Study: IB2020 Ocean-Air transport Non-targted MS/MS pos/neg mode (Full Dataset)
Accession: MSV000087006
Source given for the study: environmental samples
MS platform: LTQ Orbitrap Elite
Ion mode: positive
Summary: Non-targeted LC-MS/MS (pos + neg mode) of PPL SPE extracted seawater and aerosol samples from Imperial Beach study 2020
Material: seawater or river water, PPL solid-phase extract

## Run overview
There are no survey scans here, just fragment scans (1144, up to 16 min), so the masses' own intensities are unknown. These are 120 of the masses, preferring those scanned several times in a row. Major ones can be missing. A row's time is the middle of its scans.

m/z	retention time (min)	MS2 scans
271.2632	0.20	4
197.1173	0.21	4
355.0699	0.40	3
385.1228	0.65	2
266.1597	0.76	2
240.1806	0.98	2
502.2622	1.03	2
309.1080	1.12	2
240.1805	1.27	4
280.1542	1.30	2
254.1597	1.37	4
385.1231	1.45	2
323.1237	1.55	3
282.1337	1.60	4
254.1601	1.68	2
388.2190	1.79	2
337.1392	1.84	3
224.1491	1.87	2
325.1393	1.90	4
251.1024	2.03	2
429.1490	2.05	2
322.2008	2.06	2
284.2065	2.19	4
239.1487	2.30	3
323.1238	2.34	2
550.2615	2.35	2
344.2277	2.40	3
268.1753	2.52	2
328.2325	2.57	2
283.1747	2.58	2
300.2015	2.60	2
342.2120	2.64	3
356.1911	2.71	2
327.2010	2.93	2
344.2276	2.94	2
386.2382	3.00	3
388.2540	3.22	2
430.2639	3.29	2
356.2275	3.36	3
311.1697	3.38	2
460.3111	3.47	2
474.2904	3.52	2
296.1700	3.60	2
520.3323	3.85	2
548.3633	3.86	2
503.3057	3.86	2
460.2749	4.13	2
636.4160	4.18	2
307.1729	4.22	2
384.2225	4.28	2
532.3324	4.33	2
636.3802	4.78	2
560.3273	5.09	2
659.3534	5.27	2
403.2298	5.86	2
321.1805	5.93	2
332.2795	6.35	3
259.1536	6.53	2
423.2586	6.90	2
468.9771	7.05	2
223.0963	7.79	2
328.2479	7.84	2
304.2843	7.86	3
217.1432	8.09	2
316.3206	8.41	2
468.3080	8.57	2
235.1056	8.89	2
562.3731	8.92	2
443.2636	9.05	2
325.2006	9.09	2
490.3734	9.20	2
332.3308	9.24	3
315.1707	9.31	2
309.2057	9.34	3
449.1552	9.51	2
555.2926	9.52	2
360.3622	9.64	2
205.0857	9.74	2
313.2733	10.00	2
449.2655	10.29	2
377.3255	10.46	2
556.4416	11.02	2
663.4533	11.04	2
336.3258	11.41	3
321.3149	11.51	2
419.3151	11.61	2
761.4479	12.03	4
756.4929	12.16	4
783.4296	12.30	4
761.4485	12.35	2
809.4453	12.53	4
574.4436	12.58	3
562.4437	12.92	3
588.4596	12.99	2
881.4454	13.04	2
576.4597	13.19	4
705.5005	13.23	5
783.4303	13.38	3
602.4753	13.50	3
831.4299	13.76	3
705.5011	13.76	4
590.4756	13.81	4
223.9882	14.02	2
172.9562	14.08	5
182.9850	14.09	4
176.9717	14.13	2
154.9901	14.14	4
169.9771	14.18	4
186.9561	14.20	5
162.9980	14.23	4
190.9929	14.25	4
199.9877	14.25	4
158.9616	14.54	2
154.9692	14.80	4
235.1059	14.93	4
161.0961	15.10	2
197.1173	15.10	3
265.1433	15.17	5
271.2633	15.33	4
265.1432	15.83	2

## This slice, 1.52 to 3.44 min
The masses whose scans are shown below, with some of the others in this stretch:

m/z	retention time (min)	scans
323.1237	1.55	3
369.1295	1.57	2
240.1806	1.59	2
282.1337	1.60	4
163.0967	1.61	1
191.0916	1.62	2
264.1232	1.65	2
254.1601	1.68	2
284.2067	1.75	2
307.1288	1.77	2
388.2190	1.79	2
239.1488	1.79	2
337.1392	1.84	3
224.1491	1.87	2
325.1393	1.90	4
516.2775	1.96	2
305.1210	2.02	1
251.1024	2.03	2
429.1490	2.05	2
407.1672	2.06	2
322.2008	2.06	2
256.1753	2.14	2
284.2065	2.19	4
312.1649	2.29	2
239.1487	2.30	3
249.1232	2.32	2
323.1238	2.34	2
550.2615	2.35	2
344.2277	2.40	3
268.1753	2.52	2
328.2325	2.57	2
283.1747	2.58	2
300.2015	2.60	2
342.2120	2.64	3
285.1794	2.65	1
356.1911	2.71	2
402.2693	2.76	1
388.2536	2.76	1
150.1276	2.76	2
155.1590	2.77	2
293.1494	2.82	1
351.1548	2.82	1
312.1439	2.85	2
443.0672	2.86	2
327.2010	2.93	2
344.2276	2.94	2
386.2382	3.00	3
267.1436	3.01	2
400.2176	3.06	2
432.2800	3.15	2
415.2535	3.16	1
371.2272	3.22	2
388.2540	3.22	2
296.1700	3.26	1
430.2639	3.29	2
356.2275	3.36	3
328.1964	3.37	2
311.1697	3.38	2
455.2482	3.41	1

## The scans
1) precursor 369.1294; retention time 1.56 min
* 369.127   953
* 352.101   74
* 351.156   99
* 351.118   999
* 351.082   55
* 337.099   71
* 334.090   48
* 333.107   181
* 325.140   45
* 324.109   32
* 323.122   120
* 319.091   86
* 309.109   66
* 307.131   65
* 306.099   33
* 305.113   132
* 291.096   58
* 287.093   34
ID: Likely formula C16H20N2O8 ([M+H]+, ion C16H21N2O8+).

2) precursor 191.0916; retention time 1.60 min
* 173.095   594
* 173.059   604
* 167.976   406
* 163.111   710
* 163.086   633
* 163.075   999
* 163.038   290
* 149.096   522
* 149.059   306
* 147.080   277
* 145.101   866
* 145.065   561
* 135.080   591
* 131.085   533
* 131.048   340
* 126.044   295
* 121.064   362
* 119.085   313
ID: Fragments with one fitting formula: 131.085 C10H11+, 121.064 C8H9O+. No formula scored well. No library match.

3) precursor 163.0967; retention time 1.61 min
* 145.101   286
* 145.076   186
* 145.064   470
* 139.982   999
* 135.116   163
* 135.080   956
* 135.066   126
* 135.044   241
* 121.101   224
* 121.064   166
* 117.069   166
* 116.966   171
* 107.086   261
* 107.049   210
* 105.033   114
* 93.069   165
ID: Losses from the precursor: C2H4 to 135.066. Fragments with one fitting formula: 135.066 C6H7N4+, 121.101 C9H13+, 121.064 C8H9O+, 107.049 C7H7O+. No formula scored well. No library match.

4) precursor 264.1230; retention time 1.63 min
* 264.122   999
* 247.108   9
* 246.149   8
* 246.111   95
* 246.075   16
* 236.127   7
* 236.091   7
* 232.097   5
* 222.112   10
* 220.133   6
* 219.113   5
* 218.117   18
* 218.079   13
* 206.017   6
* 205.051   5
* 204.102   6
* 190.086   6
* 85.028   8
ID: Likely formula C14H17NO4 ([M+H]+, ion C14H18NO4+).
Annotated peaks:
- 85.028 C4H5O2+
- 190.086 C11H12NO2+ (loss of C3H6O2)
- 204.102 C12H14NO2+ (loss of C2H4O2)
- 218.079 C12H12NO3+ (loss of C2H6O)
- 218.117 C13H16NO2+ (loss of CH2O2)
- 222.112 C12H16NO3+ (loss of C2H2O)
- 232.097 C13H14NO3+ (loss of CH4O)
- 236.091 C12H14NO4+ (loss of C2H4)
- 236.127 C13H18NO3+ (loss of CO)
- 246.111 C14H16NO3+ (loss of H2O)
- 264.122 precursor

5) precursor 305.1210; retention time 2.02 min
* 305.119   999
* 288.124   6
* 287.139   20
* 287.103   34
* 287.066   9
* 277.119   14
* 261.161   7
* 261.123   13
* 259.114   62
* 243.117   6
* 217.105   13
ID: Best ion formula, uncertain: C11H22NaO8+.

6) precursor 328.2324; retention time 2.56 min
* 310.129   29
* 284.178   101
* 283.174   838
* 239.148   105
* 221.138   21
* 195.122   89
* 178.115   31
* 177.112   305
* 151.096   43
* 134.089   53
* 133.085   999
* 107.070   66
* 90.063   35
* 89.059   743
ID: Tentatively CCOCCOCCOCCOCCOCCOCCO (C14H30O7, [M+NH4]+). Likely class: Organooxygen compounds.
Structure candidates for C14H30O7 [M+NH4]+, most likely first:
- 0.62 CCOCCOCCOCCOCCOCCOCCO
- 0.38 other
Annotated peaks:
- 89.059 C4H9O2+
- 107.070 C4H11O3+
- 133.085 C6H13O3+
- 151.096 C6H15O4+
- 177.112 C8H17O4+
- 195.122 C8H19O5+
- 239.148 C10H23O6+ (loss of C4H11NO)
- 283.174 C12H27O7+ (loss of C2H7N)

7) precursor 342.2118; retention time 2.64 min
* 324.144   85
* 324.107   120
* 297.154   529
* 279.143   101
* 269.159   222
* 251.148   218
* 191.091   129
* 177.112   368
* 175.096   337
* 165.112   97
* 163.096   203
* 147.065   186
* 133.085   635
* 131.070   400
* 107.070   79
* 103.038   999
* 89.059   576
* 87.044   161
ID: [M+NH4]+ of C14H28O8; a weak lead is CCOC(=O)COCCOCCOCCOCCOCCO or something close to it.
Structure candidates for C14H28O8 [M+NH4]+, most likely first:
- 0.42 CCOC(=O)COCCOCCOCCOCCOCCO
- 0.58 other
Annotated peaks:
- 87.044 C4H7O2+
- 89.059 C4H9O2+
- 103.038 C4H7O3+
- 107.070 C4H11O3+
- 131.070 C6H11O3+
- 133.085 C6H13O3+
- 147.065 C6H11O4+
- 163.096 C7H15O4+
- 165.112 C7H17O4+
- 175.096 C8H15O4+
- 177.112 C8H17O4+
- 251.148 C11H23O6+ (loss of C3H9NO2)
- 269.159 C11H25O7+ (loss of C3H7NO)
- 297.154 C12H25O8+ (loss of C2H7N)

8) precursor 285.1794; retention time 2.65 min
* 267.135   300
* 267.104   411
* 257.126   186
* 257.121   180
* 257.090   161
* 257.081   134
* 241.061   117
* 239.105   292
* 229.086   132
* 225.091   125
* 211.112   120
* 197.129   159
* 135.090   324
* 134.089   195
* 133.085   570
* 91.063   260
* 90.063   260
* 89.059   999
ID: Fragments with one fitting formula: 133.085 C6H13O3+, 89.059 C4H9O2+. Often a marker: 133.085 (polyethylene glycol unit), 89.059 (polyethylene glycol unit); isomers are possible. No formula scored well. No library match.

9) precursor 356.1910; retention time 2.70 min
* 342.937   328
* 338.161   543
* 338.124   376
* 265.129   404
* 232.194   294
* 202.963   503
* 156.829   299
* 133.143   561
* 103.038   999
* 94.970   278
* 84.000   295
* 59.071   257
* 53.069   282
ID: Best ion formula, uncertain: C14H30NO9+. This scan alone may not settle the call.

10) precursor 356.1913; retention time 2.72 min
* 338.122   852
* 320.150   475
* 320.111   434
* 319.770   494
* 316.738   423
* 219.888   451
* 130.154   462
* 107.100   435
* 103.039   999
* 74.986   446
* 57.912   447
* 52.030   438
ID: Best ion formula, uncertain: C14H30NO9+. This scan alone may not settle the call.

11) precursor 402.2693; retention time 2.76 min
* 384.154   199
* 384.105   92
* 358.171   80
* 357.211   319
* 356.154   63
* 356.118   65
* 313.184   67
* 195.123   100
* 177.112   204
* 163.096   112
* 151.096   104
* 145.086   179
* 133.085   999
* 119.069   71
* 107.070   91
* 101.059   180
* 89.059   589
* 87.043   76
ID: Likely formula C17H36O9 ([M+NH4]+, ion C17H40NO9+).
Annotated peaks:
- 87.043 C4H7O2+
- 89.059 C4H9O2+
- 101.059 C5H9O2+
- 107.070 C4H11O3+
- 119.069 C5H11O3+
- 133.085 C6H13O3+
- 145.086 C7H13O3+
- 151.096 C6H15O4+
- 163.096 C7H15O4+
- 177.112 C8H17O4+
- 313.184 C13H29O8+ (loss of C4H11NO)
- 357.211 C15H33O9+ (loss of C2H7N)

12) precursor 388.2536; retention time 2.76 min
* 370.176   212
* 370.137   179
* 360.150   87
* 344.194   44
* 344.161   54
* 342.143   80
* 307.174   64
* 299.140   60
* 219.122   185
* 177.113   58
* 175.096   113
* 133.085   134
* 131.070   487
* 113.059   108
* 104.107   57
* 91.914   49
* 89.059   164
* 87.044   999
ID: [M+NH4]+ of C16H34O9; a weak lead is Octaethylene glycol, OCCOCCOCCOCCOCCOCCOCCOCCO or something close to it.
Structure candidates for C16H34O9 [M+NH4]+, most likely first:
- 0.43 Octaethylene glycol, OCCOCCOCCOCCOCCOCCOCCOCCO
- 0.57 other
Annotated peaks:
- 87.044 C4H7O2+
- 89.059 C4H9O2+
- 113.059 C6H9O2+
- 131.070 C6H11O3+
- 133.085 C6H13O3+
- 175.096 C8H15O4+
- 307.174 C14H27O7+

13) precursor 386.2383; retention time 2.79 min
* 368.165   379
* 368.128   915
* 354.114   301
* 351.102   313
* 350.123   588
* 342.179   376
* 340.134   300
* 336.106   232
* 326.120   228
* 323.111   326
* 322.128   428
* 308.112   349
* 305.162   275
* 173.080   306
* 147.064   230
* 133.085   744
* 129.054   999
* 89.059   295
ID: Best ion formula, uncertain: C16H36NO9+. This scan alone may not settle the call.

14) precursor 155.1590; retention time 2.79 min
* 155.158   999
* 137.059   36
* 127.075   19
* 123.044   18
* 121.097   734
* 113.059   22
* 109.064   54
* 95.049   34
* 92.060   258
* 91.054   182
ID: No formula scored well. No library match.

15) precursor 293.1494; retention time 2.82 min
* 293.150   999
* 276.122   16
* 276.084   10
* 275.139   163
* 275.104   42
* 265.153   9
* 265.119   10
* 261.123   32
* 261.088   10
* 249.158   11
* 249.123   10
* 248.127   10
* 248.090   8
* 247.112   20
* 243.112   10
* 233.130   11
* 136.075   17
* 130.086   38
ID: Losses from the precursor: CH4O to 261.123. Fragments with one fitting formula: 136.075 C8H10NO+, 130.086 C6H12NO2+. No formula scored well. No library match.

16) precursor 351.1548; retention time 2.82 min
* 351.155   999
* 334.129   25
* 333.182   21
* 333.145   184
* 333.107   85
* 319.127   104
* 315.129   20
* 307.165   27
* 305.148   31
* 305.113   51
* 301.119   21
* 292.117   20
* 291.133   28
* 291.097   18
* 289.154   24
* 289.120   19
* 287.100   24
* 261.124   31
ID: Best ion formula, uncertain: C17H23N2O6+.

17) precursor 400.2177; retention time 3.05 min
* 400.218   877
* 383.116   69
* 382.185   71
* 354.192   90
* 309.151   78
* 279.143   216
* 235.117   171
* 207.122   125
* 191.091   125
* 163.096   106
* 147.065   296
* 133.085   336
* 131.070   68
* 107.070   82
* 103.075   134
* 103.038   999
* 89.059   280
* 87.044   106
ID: Ranked ion formulas (unconfirmed): C16H34NO10+ 0.75. Assuming C16H34NO10+: assigned ions: 279.143 C12H23O7+, 235.117 C10H19O6+, 207.122 C9H19O5+, 191.091 C8H15O5+, 163.096 C7H15O4+, 147.065 C6H11O4+, 133.085 C6H13O3+, 131.070 C6H11O3+, 107.070 C4H11O3+, 103.075 C5H11O2+, 103.038 C4H7O3+, 89.059 C4H9O2+, 87.044 C4H7O2+. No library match.

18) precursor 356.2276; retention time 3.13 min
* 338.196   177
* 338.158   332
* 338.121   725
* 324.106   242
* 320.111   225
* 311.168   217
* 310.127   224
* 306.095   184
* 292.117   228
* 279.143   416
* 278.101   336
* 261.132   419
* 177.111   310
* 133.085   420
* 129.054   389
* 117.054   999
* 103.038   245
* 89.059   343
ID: Likely formula C15H30O8 ([M+NH4]+, ion C15H34NO8+).
Structure candidates for C15H30O8 [M+NH4]+, most likely first:
- 0.10 CCOCCOCCOCCOCCOCCOCC(=O)OC
- 0.03 CCOC(=O)CCOCCOCCOCCOCCOCCO
- 0.87 other
Annotated peaks:
- 89.059 C4H9O2+
- 103.038 C4H7O3+
- 117.054 C5H9O3+
- 129.054 C6H9O3+
- 133.085 C6H13O3+
- 177.111 C8H17O4+
- 261.132 C12H21O6+
- 279.143 C12H23O7+
- 311.168 C13H27O8+ (loss of C2H7N)

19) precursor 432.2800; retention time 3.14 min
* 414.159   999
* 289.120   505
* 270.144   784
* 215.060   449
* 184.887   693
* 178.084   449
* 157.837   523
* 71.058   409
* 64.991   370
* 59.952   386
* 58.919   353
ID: Ion formula C18H42NO10+; adduct and structure open. This scan alone may not settle the call.

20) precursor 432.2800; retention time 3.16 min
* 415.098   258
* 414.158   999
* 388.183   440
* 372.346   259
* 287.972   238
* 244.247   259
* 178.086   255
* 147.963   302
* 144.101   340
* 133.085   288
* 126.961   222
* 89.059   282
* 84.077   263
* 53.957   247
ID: Best ion formula, uncertain: C18H42NO10+.

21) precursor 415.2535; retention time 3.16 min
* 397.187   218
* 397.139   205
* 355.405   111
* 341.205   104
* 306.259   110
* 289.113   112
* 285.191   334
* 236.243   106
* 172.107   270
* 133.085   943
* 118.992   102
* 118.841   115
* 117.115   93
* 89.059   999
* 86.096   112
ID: Fragments with one fitting formula: 172.107 C7H14N3O2+, 133.085 C6H13O3+, 89.059 C4H9O2+, 86.096 C5H12N+. Often a marker: 133.085 (polyethylene glycol unit), 89.059 (polyethylene glycol unit); isomers are possible. No formula scored well. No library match.

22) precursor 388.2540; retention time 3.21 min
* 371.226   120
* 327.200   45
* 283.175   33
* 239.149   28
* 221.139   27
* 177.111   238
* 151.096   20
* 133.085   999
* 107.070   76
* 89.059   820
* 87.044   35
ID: [M+NH4]+ of C16H34O9, probably Octaethylene glycol, OCCOCCOCCOCCOCCOCCOCCOCCO.
Structure candidates for C16H34O9 [M+NH4]+, most likely first:
- 0.90 Octaethylene glycol, OCCOCCOCCOCCOCCOCCOCCOCCO
- 0.10 other
Annotated peaks:
- 89.059 C4H9O2+
- 107.070 C4H11O3+
- 133.085 C6H13O3+
- 177.111 C8H17O4+
- 327.200 C14H31O8+ (loss of C2H7NO)
- 371.226 C16H35O9+ (loss of NH3)

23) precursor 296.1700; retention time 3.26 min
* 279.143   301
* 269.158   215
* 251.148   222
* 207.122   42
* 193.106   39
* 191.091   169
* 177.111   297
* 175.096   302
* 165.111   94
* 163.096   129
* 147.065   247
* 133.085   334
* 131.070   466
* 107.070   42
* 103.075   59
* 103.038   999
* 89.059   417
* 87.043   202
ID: Tentatively 1,4,7,10,13,16-hexaoxacyclooctadecan-2-one, O=C1COCCOCCOCCOCCOCCO1 (C12H22O7, [M+NH4]+).
Structure candidates for C12H22O7 [M+NH4]+, most likely first:
- 0.66 1,4,7,10,13,16-hexaoxacyclooctadecan-2-one, O=C1COCCOCCOCCOCCOCCO1
- 0.34 other
Annotated peaks:
- 87.043 C4H7O2+
- 89.059 C4H9O2+
- 103.038 C4H7O3+
- 103.075 C5H11O2+
- 107.070 C4H11O3+
- 131.070 C6H11O3+
- 133.085 C6H13O3+
- 147.065 C6H11O4+
- 163.096 C7H15O4+
- 165.111 C7H17O4+
- 175.096 C8H15O4+
- 177.111 C8H17O4+
- 191.091 C8H15O5+
- 207.122 C9H19O5+ (loss of C3H7NO2)
- 251.148 C11H23O6+ (loss of CH3NO)
- 269.158 C11H25O7+ (loss of HCN)
- 279.143 C12H23O7+ (loss of NH3)

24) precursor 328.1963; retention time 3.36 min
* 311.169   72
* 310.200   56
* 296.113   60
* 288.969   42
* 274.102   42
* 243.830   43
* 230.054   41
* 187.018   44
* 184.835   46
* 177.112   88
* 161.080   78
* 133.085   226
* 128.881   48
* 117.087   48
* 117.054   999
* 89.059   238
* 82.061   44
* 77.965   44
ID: [M+NH4]+ of C13H26O8, probably COC(=O)COCCOCCOCCOCCOCCO. Likely class: Carboxylic acids and derivatives.
Structure candidates for C13H26O8 [M+NH4]+, most likely first:
- 0.70 COC(=O)COCCOCCOCCOCCOCCO
- 0.30 other
Annotated peaks:
- 89.059 C4H9O2+
- 117.054 C5H9O3+
- 133.085 C6H13O3+
- 161.080 C7H13O4+
- 177.112 C8H17O4+
- 311.169 C13H27O8+ (loss of NH3)

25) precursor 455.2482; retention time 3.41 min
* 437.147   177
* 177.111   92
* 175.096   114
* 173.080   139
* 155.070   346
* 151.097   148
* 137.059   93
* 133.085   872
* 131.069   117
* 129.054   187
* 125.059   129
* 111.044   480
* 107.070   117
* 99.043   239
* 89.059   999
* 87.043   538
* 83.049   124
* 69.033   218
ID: Ion formula C20H39O11+; adduct and structure open.
Annotated peaks:
- 69.033 C4H5O+
- 83.049 C5H7O+
- 87.043 C4H7O2+
- 89.059 C4H9O2+
- 99.043 C5H7O2+
- 107.070 C4H11O3+
- 111.044 C6H7O2+
- 125.059 C7H9O2+
- 129.054 C6H9O3+
- 131.069 C6H11O3+
- 133.085 C6H13O3+
- 137.059 C8H9O2+
- 151.097 C6H15O4+
- 155.070 C8H11O3+
- 173.080 C8H13O4+
- 175.096 C8H15O4+
- 177.111 C8H17O4+

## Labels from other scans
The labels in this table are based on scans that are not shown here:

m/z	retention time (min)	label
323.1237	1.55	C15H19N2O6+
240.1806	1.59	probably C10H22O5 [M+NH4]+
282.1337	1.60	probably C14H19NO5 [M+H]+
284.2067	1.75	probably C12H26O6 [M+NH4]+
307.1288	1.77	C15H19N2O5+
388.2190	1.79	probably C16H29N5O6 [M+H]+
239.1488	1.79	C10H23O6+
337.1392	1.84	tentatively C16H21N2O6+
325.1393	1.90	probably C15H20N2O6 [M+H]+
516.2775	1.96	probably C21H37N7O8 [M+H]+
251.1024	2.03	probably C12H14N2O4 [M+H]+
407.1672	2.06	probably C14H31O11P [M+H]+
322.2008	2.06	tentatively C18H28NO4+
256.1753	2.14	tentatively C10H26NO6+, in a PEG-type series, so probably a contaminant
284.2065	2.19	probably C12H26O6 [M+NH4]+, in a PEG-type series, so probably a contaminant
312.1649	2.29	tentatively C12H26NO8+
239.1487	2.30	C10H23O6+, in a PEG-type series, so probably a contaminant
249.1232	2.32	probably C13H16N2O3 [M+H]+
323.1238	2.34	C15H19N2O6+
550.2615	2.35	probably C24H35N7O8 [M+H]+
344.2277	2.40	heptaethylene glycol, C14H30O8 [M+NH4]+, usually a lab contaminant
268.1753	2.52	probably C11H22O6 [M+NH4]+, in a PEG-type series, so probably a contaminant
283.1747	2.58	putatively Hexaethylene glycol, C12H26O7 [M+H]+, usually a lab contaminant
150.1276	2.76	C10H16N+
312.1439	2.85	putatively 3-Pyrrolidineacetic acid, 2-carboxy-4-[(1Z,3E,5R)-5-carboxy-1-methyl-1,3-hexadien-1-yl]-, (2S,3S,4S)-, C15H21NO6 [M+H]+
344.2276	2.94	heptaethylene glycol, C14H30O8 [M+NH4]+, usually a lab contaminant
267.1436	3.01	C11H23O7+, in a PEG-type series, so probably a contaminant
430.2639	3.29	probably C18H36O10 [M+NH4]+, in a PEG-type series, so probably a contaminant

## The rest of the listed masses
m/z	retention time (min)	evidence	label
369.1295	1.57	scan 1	probably C16H20N2O8 [M+H]+
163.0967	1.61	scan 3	unknown
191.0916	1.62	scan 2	unknown
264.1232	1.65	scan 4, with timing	probably [M+H-H2O]+ of the molecule that gives 282.1337 (C14H19NO5)
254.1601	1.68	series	likely a PEG-type polymer or detergent, one of a series 44.026 Da apart in neutral mass
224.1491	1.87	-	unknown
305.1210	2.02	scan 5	tentatively C11H22NaO8+
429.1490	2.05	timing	probably [M+Na]+ of the molecule that gives 407.1672 (C14H31O11P)
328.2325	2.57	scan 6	tentatively CCOCCOCCOCCOCCOCCOCCO, C14H30O7 [M+NH4]+, usually a lab contaminant
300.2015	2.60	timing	probably [M+NH4]+ of the molecule that gives 283.1747 (putatively Hexaethylene glycol), usually a lab contaminant
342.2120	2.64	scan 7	tentatively CCOC(=O)COCCOCCOCCOCCOCCO or an isomer, C14H28O8 [M+NH4]+, usually a lab contaminant
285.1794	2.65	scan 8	unknown
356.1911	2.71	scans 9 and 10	tentatively C14H30NO9+
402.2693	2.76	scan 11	probably C17H36O9 [M+NH4]+
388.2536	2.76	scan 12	tentatively Octaethylene glycol or an isomer, C16H34O9 [M+NH4]+, usually a lab contaminant
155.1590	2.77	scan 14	unknown
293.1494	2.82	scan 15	unknown
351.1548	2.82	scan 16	tentatively C17H23N2O6+
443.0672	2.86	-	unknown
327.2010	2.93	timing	probably [M+H]+ of the molecule that gives 344.2276 (heptaethylene glycol), usually a lab contaminant
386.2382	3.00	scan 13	tentatively C16H36NO9+, in a PEG-type series, so probably a contaminant
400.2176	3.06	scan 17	unknown
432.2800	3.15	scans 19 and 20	probably C18H42NO10+, in a PEG-type series, so probably a contaminant
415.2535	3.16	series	likely a PEG-type polymer or detergent, one of a series 44.026 Da apart in neutral mass
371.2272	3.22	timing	probably [M+H]+ of the molecule that gives 388.2540 (likely Octaethylene glycol), usually a lab contaminant
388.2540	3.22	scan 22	likely Octaethylene glycol, C16H34O9 [M+NH4]+, usually a lab contaminant
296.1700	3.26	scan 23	tentatively 1,4,7,10,13,16-hexaoxacyclooctadecan-2-one, C12H22O7 [M+NH4]+, usually a lab contaminant
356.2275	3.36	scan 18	probably C15H30O8 [M+NH4]+, in a PEG-type series, so probably a contaminant
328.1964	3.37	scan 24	likely COC(=O)COCCOCCOCCOCCOCCO, C13H26O8 [M+NH4]+, usually a lab contaminant
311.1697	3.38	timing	probably [M+H]+ of the molecule that gives 328.1964 (likely COC(=O)COCCOCCOCCOCCOCCO), usually a lab contaminant
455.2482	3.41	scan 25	C20H39O11+

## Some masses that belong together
- At 1.60 min, 2 masses probably come from one molecule, C14H19NO5: 282.1337 [M+H]+ and 264.1232 [M+H-H2O]+.
- At 2.06 min, 2 masses probably come from one molecule, C14H31O11P: 407.1672 [M+H]+ and 429.1490 [M+Na]+.
- At 2.58 min, 2 masses probably come from one molecule, putatively Hexaethylene glycol (C12H26O7), usually a lab contaminant: 283.1747 [M+H]+ and 300.2015 [M+NH4]+.
- At 2.94 min, 2 masses probably come from one molecule, heptaethylene glycol (C14H30O8), usually a lab contaminant: 344.2276 [M+NH4]+ and 327.2010 [M+H]+.
- At 3.22 min, 2 masses probably come from one molecule, likely Octaethylene glycol (C16H34O9), usually a lab contaminant: 388.2540 [M+NH4]+ and 371.2272 [M+H]+.
- At 3.37 min, 2 masses probably come from one molecule, likely COC(=O)COCCOCCOCCOCCOCCO (C13H26O8), usually a lab contaminant: 328.1964 [M+NH4]+ and 311.1697 [M+H]+.